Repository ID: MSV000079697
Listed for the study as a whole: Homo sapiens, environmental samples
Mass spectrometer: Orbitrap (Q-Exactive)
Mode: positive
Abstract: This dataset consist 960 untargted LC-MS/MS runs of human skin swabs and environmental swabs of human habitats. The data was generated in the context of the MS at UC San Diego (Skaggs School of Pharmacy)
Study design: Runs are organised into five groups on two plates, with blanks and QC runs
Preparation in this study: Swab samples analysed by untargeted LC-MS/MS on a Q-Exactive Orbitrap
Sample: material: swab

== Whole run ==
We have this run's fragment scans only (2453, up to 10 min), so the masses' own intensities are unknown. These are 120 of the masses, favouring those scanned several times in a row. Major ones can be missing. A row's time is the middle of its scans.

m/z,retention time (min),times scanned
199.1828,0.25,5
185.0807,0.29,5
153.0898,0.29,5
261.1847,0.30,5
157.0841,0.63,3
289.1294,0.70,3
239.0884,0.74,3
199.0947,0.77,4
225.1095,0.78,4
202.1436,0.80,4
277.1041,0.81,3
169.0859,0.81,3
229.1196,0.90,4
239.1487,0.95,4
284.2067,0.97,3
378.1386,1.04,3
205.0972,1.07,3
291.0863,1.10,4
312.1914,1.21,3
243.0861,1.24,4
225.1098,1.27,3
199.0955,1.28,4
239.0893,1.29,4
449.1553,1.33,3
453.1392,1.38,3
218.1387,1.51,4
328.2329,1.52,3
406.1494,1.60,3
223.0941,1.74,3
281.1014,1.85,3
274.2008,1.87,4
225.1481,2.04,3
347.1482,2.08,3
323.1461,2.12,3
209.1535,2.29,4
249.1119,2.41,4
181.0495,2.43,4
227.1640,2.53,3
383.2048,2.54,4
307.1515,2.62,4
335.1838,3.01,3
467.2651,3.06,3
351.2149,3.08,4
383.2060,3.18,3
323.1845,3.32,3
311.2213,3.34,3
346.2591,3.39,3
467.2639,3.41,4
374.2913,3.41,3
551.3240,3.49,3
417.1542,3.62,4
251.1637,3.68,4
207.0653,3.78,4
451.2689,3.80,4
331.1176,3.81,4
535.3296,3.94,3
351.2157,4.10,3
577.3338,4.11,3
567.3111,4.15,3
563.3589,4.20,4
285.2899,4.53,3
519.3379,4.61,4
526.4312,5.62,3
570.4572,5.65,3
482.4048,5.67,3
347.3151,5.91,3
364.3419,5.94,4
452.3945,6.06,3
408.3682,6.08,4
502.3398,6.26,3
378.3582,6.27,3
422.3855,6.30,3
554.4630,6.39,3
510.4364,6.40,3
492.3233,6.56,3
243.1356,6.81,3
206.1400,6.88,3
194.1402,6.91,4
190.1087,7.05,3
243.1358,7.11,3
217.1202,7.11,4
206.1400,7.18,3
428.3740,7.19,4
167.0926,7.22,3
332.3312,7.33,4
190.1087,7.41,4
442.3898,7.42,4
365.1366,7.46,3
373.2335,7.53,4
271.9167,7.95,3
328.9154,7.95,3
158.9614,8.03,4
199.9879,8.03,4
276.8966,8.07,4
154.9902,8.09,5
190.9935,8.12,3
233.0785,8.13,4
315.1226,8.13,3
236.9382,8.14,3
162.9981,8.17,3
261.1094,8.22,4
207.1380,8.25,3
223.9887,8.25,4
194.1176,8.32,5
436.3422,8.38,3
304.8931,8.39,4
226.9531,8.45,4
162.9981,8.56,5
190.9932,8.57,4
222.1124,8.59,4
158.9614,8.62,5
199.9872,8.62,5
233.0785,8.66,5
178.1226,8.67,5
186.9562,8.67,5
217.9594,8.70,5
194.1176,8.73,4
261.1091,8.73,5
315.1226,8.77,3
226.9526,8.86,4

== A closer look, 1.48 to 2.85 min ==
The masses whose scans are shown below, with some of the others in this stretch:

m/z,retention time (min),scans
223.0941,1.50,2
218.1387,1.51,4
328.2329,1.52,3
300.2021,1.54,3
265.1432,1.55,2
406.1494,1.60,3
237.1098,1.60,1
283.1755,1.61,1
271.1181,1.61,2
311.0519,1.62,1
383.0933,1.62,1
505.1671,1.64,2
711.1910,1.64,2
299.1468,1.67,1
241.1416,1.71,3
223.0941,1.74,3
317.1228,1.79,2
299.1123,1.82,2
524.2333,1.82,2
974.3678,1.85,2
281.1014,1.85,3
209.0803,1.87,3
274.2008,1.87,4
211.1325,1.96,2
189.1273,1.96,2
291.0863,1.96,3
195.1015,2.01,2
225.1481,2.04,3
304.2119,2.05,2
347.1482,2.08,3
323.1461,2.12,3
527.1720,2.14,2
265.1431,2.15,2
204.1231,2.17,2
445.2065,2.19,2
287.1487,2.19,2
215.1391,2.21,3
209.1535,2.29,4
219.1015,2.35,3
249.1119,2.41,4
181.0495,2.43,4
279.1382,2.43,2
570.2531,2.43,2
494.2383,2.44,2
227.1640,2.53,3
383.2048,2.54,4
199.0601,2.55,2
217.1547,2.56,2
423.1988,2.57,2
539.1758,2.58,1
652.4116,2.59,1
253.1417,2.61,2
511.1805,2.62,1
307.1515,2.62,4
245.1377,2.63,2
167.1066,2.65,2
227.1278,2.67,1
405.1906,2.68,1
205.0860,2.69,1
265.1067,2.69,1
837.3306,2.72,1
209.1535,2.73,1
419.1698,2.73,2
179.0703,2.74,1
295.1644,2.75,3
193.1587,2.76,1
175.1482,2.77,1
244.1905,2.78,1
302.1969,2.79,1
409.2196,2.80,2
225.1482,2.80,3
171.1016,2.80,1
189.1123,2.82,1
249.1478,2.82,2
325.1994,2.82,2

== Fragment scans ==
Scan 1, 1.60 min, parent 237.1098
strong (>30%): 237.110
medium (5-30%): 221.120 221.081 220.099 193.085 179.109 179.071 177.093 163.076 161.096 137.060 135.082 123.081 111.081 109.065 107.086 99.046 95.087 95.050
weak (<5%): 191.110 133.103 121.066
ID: Tentative composition C11H18NaO4+. This scan alone may not settle the call.

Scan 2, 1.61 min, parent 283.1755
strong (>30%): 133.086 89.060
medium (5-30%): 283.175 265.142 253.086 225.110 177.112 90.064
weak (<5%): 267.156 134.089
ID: [M+H]+ of C12H26O7, probably Hexaethylene glycol, OCCOCCOCCOCCOCCOCCO. Likely class: Organooxygen compounds.
Peak assignments: 89.060 C4H9O2+ | 133.086 C6H13O3+ | 177.112 C8H17O4+ | 283.175 precursor
Possible structures for C12H26O7 [M+H]+ (probability): Hexaethylene glycol, OCCOCCOCCOCCOCCOCCO, p=0.86 | not listed, p=0.14

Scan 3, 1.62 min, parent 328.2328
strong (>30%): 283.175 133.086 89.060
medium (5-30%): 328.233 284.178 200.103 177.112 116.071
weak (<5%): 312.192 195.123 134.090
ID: Tentatively CCOCCOCCOCCOCCOCCOCCO (C14H30O7, [M+NH4]+).
Peak assignments: 89.060 C4H9O2+ | 133.086 C6H13O3+ | 177.112 C8H17O4+ | 195.123 C8H19O5+ | 283.175 C12H27O7+ | 328.233 precursor
Possible structures for C14H30O7 [M+NH4]+ (probability): CCOCCOCCOCCOCCOCCOCCO, p=0.61 | not listed, p=0.39

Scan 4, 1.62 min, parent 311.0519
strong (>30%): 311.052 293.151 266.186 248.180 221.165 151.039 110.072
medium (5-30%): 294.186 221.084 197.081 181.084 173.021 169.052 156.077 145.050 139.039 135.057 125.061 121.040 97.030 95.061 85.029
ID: Tentative composition C15H12NaO6+. Another ion of the same compound would help confirm this.

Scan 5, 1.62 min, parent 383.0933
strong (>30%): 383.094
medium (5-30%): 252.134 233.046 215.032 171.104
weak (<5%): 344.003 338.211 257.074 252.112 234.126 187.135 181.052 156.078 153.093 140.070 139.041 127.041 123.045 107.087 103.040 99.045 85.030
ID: Tentative composition C15H20NaO10+. This scan alone may not settle the call.

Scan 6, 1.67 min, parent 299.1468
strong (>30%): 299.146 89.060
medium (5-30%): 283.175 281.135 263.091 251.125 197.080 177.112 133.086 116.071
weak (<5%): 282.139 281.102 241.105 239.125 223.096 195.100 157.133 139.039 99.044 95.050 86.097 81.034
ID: Tentative composition C13H24NaO6+. This scan alone may not settle the call.
Peak assignments: 81.034 C5H5O+ | 89.060 C4H9O2+ | 95.050 C6H7O+ | 99.044 C5H7O2+ | 133.086 C6H13O3+ | 139.039 C7H7O3+ | 177.112 C8H17O4+ | 195.100 C9H16NaO3+ | 197.080 C10H13O4+ | 239.125 C11H20NaO4+ | 241.105 C10H18NaO5+ | 251.125 C12H20NaO4+ | 299.146 precursor

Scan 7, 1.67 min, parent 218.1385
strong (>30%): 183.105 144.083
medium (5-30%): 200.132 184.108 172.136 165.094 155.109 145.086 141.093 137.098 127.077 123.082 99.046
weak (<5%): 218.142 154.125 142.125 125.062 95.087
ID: Composition C10H20NO4+; not identified further. This scan alone may not settle the call.

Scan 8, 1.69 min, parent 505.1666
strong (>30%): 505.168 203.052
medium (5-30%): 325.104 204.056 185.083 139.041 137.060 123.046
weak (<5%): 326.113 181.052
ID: [M+Na]+ of C23H30O11; a weak lead is Hovetrichoside A, COc1cc(C(CO)C(OC2OC(CO)C(O)C(O)C2O)c2ccc(O)c(OC)c2)ccc1O or something close to it. Likely class: Stilbenes.
Peak assignments: 137.060 C8H9O2+ | 203.052 C6H12NaO6+ | 325.104 C17H18NaO5+ | 505.168 precursor

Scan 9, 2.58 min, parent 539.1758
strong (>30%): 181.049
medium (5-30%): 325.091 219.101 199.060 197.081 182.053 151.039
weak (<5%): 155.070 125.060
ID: C25H31O13+; most likely C25H30O13 as [M+H]+. No structure assigned. Likely class: Tannins.
Peak assignments: 125.060 C7H9O2+ | 151.039 C8H7O3+ | 155.070 C8H11O3+ | 181.049 C9H9O4+ | 197.081 C10H13O4+ | 199.060 C9H11O5+ | 219.101 C13H15O3+ | 325.091 C15H17O8+
Possible structures for C25H30O13 [M+H]+ (probability): COc1cc(C(=O)CCO)ccc1OC1OC(COC(=O)c2cc(OC)c(O)c(OC)c2)C(O)C(O)C1O (in silico), p=0.09 | COc1cc(C(=O)CCOC2OC(COC(=O)c3cc(OC)c(O)c(OC)c3)C(O)C(O)C2O)ccc1O (in silico), p=0.03 | not listed, p=0.88

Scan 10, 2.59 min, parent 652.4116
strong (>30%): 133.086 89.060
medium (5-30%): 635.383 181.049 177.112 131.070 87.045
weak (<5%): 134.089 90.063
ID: C28H58O15, [M+NH4]+: HO-PEG14-OH or an isomer (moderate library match). OCCOCCOCCOCCOCCOCCOCCOCCOCCOCCOCCOCCOCCOCCO.
Peak assignments: 87.045 C4H7O2+ | 89.060 C4H9O2+ | 131.070 C6H11O3+ | 133.086 C6H13O3+ | 177.112 C8H17O4+

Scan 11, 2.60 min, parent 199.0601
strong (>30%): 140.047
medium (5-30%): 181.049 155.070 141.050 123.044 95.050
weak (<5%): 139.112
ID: Putatively Syringic acid (C9H10O5, [M+H]+): COc1cc(C(=O)O)cc(OC)c1O.
Peak assignments: 95.050 C6H7O+ | 123.044 C7H7O2+ | 140.047 C7H8O3+• | 155.070 C8H11O3+ | 181.049 C9H9O4+

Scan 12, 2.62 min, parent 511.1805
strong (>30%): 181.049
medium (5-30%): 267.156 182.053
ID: Composition C24H31O12+; not identified further.
Peak assignments: 181.049 C9H9O4+

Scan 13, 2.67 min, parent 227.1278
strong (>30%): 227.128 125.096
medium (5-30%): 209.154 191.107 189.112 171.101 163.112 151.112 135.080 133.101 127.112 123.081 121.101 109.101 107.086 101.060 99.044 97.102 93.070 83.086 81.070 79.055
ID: Composition C12H19O4+; not identified further.
Peak assignments: 79.055 C6H7+ | 81.070 C6H9+ | 83.086 C6H11+ | 93.070 C7H9+ | 97.102 C7H13+ | 99.044 C5H7O2+ | 101.060 C5H9O2+ | 107.086 C8H11+ | 109.101 C8H13+ | 121.101 C9H13+ | 127.112 C8H15O+ | 133.101 C10H13+ | 135.080 C9H11O+ | 151.112 C10H15O+ | 163.112 C11H15O+ | 171.101 C9H15O3+ | 189.112 C9H17O4+ | 191.107 C12H15O2+ | 227.128 precursor

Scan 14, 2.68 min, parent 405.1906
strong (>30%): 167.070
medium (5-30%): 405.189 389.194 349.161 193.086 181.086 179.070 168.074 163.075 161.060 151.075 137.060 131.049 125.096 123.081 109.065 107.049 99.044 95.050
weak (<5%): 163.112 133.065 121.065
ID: Composition C22H29O7+; not identified further.
Peak assignments: 95.050 C6H7O+ | 99.044 C5H7O2+ | 107.049 C7H7O+ | 109.065 C7H9O+ | 121.065 C8H9O+ | 131.049 C9H7O+ | 133.065 C9H9O+ | 137.060 C8H9O2+ | 151.075 C9H11O2+ | 161.060 C10H9O2+ | 163.075 C10H11O2+ | 163.112 C11H15O+ | 167.070 C9H11O3+ | 179.070 C10H11O3+ | 181.086 C10H13O3+ | 193.086 C11H13O3+ | 405.189 precursor

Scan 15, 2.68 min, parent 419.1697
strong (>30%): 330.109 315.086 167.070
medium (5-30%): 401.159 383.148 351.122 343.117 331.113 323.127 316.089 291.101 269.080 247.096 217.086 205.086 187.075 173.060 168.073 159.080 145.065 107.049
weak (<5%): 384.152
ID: Likely syringaresinol, COc1cc(C2OCC3C(c4cc(OC)c(O)c(OC)c4)OCC23)cc(OC)c1O or a close isomer (C22H26O8, [M+H]+).
Peak assignments: 107.049 C7H7O+ | 145.065 C10H9O+ | 159.080 C11H11O+ | 167.070 C9H11O3+ | 173.060 C11H9O2+ | 187.075 C12H11O2+ | 205.086 C12H13O3+ | 217.086 C13H13O3+ | 247.096 C14H15O4+ | 269.080 C16H13O4+ | 291.101 C19H15O3+ | 315.086 C17H15O6+ | 323.127 C20H19O4+ | 330.109 C18H18O6+• | 343.117 C19H19O6+ | 351.122 C21H19O5+ | 383.148 C22H23O6+ | 401.159 C22H25O7+
Possible structures for C22H26O8 [M+H]+ (probability): syringaresinol, COc1cc(C2OCC3C(c4cc(OC)c(O)c(OC)c4)OCC23)cc(OC)c1O, p=0.44 | not listed, p=0.56

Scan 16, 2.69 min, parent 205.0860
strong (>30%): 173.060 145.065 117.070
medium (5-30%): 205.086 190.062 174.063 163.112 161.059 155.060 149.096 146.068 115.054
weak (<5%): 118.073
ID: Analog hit: Sinapyl alcohol | COc1cc(C=CCO)cc(OC)c1O | [M+H-H2O]+ | delta +12.0000 | +C. (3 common, 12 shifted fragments) That gives C12H13O3+. The scaffold is a hypothesis.
Peak assignments: 115.054 C9H7+ | 117.070 C9H9+ | 145.065 C10H9O+ | 161.059 C10H9O2+ | 173.060 C11H9O2+ | 190.062 C11H10O3+• | 205.086 precursor

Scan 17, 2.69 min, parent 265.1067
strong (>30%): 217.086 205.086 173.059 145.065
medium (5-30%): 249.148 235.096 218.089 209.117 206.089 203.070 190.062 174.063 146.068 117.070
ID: Composition C14H17O5+; not identified further.
Peak assignments: 117.070 C9H9+ | 145.065 C10H9O+ | 173.059 C11H9O2+ | 190.062 C11H10O3+• | 203.070 C12H11O3+ | 205.086 C12H13O3+ | 209.117 C12H17O3+ | 217.086 C13H13O3+ | 235.096 C13H15O4+

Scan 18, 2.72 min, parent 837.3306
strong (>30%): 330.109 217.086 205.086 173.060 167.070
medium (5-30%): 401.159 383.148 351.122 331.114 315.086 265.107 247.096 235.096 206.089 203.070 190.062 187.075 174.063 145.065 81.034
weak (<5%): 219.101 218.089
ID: Elutes with scan 15, and the two masses fit one molecule, C22H26O8, as [M+H]+ there and [2M+H]+ here. The ion is then C44H53O16+.
Peak assignments: 81.034 C5H5O+ | 145.065 C10H9O+ | 167.070 C9H11O3+ | 173.060 C11H9O2+ | 187.075 C12H11O2+ | 190.062 C11H10O3+• | 203.070 C12H11O3+ | 205.086 C12H13O3+ | 217.086 C13H13O3+ | 219.101 C13H15O3+ | 235.096 C13H15O4+ | 247.096 C14H15O4+ | 265.107 C14H17O5+ | 315.086 C17H15O6+ | 330.109 C18H18O6+• | 351.122 C21H19O5+ | 383.148 C22H23O6+ | 401.159 C22H25O7+

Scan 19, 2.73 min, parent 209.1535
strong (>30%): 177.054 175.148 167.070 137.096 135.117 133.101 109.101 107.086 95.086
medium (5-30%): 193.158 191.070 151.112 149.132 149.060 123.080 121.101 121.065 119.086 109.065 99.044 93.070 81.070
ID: Composition C13H21O2+; not identified further.
Peak assignments: 81.070 C6H9+ | 93.070 C7H9+ | 95.086 C7H11+ | 99.044 C5H7O2+ | 107.086 C8H11+ | 109.065 C7H9O+ | 109.101 C8H13+ | 119.086 C9H11+ | 121.065 C8H9O+ | 121.101 C9H13+ | 133.101 C10H13+ | 135.117 C10H15+ | 137.096 C9H13O+ | 149.132 C11H17+ | 151.112 C10H15O+

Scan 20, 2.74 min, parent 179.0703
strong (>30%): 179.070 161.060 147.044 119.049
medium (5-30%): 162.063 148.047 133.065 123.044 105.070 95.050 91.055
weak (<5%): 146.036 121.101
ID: Putatively Coniferyl aldehyde (C10H10O3, [M+H]+): COc1cc(C=CC=O)ccc1O Isomers are not excluded.
Peak assignments: 91.055 C7H7+ benzyl/tropylium | 95.050 C6H7O+ | 105.070 C8H9+ | 119.049 C8H7O+ | 123.044 C7H7O2+ | 133.065 C9H9O+ | 147.044 C9H7O2+ coumaroyl acylium | 161.060 C10H9O2+ | 179.070 precursor

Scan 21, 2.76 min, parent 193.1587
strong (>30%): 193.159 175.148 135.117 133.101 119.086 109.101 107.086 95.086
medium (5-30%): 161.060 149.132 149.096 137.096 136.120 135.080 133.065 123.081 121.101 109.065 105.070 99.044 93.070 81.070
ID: Composition C13H21O+; not identified further.
Peak assignments: 81.070 C6H9+ | 93.070 C7H9+ | 95.086 C7H11+ | 105.070 C8H9+ | 107.086 C8H11+ | 109.065 C7H9O+ | 109.101 C8H13+ | 119.086 C9H11+ | 121.101 C9H13+ | 133.101 C10H13+ | 135.080 C9H11O+ | 135.117 C10H15+ | 137.096 C9H13O+ | 149.096 C10H13O+ | 149.132 C11H17+ | 175.148 C13H19+ | 193.159 precursor

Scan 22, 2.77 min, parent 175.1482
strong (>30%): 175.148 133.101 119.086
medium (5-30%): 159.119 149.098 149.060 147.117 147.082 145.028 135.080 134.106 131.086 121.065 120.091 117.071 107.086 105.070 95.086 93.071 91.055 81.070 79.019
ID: Composition C13H19+; not identified further.
Peak assignments: 81.070 C6H9+ | 91.055 C7H7+ | 95.086 C7H11+ | 105.070 C8H9+ | 107.086 C8H11+ | 119.086 C9H11+ | 131.086 C10H11+ | 133.101 C10H13+ | 147.117 C11H15+ | 175.148 precursor
Possible structures for C13H20O [M+H-H2O]+ (probability): 2,5,5-trimethyl-1,3,6,7-tetrahydronaphthalen-2-ol, CC1(O)CC=C2C(=CCCC2(C)C)C1, p=0.12 | CC1=CC2=CC(O)CC(C)(C)C2CC1 (in silico), p=0.03 | not listed, p=0.85

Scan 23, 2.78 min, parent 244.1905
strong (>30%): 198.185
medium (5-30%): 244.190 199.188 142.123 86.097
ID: C13H26NO3+; most likely C13H25NO3 as [M+H]+. No structure assigned. Likely class: Carboxylic acids and derivatives.
Peak assignments: 86.097 C5H12N+ | 142.123 C8H16NO+ | 198.185 C12H24NO+ | 244.190 precursor

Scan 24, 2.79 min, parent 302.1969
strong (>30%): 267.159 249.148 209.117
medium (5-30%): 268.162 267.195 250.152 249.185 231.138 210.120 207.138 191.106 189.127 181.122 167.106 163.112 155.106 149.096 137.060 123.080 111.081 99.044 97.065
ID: C15H28NO5+; most likely C15H24O5 as [M+NH4]+. No structure assigned.
Peak assignments: 97.065 C6H9O+ | 99.044 C5H7O2+ | 111.081 C7H11O+ | 137.060 C8H9O2+ | 149.096 C10H13O+ | 155.106 C9H15O2+ | 163.112 C11H15O+ | 167.106 C10H15O2+ | 181.122 C11H17O2+ | 189.127 C13H17O+ | 191.106 C12H15O2+ | 207.138 C13H19O2+ | 209.117 C12H17O3+ | 231.138 C15H19O2+ | 249.148 C15H21O3+ | 267.159 C15H23O4+

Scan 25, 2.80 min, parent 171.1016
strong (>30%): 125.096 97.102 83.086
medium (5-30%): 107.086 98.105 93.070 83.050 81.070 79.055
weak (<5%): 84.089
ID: Composition C9H15O3+; not identified further.
Peak assignments: 79.055 C6H7+ | 81.070 C6H9+ | 83.050 C5H7O+ | 83.086 C6H11+ | 93.070 C7H9+ | 97.102 C7H13+ | 107.086 C8H11+

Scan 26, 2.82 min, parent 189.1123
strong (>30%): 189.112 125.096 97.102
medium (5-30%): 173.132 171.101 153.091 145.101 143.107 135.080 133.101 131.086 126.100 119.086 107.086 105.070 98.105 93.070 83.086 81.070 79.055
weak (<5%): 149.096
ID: C9H17O4+; most likely C9H16O4 as [M+H]+. No structure assigned.
Peak assignments: 79.055 C6H7+ | 81.070 C6H9+ | 83.086 C6H11+ | 93.070 C7H9+ | 97.102 C7H13+ | 105.070 C8H9+ | 107.086 C8H11+ | 135.080 C9H11O+ | 143.107 C8H15O2+ | 153.091 C9H13O2+ | 171.101 C9H15O3+ | 189.112 precursor
Possible structures for C9H16O4 [M+H]+ (probability): Azelaic acid, O=C(O)CCCCCCCC(=O)O, p=0.49 | 3-ethylheptanedioic acid, CCC(CCCC(=O)O)CC(=O)O, p=0.03 | 3,4-dimethylheptanedioic acid, CC(CCC(=O)O)C(C)CC(=O)O, p=0.03 | not listed, p=0.45

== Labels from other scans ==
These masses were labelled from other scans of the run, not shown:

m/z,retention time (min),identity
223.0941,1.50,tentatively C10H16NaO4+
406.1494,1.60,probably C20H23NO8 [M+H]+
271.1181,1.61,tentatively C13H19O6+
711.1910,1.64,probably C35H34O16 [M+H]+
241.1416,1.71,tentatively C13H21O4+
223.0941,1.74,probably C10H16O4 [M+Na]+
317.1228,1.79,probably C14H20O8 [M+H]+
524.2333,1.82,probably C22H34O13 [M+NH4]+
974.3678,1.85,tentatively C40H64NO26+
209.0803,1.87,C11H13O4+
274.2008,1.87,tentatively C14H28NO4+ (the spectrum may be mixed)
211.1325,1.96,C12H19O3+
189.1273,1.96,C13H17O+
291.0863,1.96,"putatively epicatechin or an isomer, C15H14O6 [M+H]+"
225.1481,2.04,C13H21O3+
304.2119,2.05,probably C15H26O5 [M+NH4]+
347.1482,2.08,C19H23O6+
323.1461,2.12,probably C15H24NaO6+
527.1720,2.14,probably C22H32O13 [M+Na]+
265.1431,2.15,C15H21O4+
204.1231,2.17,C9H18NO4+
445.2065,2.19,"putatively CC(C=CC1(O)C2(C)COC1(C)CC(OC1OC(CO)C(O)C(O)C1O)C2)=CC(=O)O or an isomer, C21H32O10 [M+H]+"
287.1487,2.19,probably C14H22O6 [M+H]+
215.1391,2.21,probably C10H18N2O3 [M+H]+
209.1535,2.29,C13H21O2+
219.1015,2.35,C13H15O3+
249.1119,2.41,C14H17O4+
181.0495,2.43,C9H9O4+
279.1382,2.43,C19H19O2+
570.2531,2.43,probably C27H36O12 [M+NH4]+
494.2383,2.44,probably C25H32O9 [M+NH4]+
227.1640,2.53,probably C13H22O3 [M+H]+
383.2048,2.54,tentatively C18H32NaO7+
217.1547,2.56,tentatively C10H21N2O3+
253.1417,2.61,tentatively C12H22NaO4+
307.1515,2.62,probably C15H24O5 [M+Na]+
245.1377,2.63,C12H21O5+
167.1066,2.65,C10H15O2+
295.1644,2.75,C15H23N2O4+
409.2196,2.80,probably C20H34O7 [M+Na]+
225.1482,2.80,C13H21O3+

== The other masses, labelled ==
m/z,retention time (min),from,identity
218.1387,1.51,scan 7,probably C10H20NO4+
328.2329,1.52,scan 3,"tentatively CCOCCOCCOCCOCCOCCOCCO, C14H30O7 [M+NH4]+, usually a lab contaminant"
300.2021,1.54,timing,"probably [M+NH4]+ of the molecule that gives 283.1755 (likely Hexaethylene glycol), usually a lab contaminant"
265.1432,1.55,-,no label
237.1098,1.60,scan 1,tentatively C11H18NaO4+
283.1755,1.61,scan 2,"likely Hexaethylene glycol, C12H26O7 [M+H]+, usually a lab contaminant"
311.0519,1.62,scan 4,tentatively C15H12NaO6+
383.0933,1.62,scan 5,tentatively C15H20NaO10+
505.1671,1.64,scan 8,"tentatively Hovetrichoside A or an isomer, C23H30O11 [M+Na]+"
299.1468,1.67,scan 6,tentatively C13H24NaO6+
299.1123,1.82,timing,probably [M+H-H2O]+ of the molecule that gives 317.1228 (C14H20O8)
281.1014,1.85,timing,probably [M+H-2H2O]+ of the molecule that gives 317.1228 (C14H20O8)
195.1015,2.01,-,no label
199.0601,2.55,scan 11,"putatively Syringic acid, C9H10O5 [M+H]+"
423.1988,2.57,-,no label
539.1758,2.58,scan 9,probably C25H30O13 [M+H]+
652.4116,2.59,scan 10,"tentatively HO-PEG14-OH or an isomer, C28H58O15 [M+NH4]+, usually a lab contaminant"
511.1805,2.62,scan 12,C24H31O12+
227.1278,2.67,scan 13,C12H19O4+
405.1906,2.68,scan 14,C22H29O7+
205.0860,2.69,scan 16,C12H13O3+
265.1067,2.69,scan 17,C14H17O5+
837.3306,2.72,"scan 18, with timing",probably [2M+H]+ of the molecule that gives 419.1698 (likely syringaresinol or an isomer)
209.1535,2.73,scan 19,C13H21O2+
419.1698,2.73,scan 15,"likely syringaresinol or an isomer, C22H26O8 [M+H]+"
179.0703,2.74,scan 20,"putatively Coniferyl aldehyde, C10H10O3 [M+H]+"
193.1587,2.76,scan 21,C13H21O+
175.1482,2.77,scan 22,C13H19+
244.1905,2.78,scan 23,probably C13H25NO3 [M+H]+
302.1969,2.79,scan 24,probably C15H24O5 [M+NH4]+
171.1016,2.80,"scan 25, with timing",probably [M+H-H2O]+ of the molecule that gives 189.1123 (C9H16O4)
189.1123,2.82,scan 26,probably C9H16O4 [M+H]+
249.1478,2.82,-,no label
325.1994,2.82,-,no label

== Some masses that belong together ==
- At 1.61 min, 2 masses probably come from one molecule, likely Hexaethylene glycol (C12H26O7), usually a lab contaminant: 283.1755 [M+H]+ and 300.2021 [M+NH4]+.
- At 1.79 min, 3 masses probably come from one molecule, C14H20O8: 317.1228 [M+H]+, 299.1123 [M+H-H2O]+ and 281.1014 [M+H-2H2O]+.
- At 2.73 min, 2 masses probably come from one molecule, likely syringaresinol or an isomer (C22H26O8): 419.1698 [M+H]+ and 837.3306 [2M+H]+.
- At 2.82 min, 2 masses probably come from one molecule, C9H16O4: 189.1123 [M+H]+ and 171.1016 [M+H-H2O]+.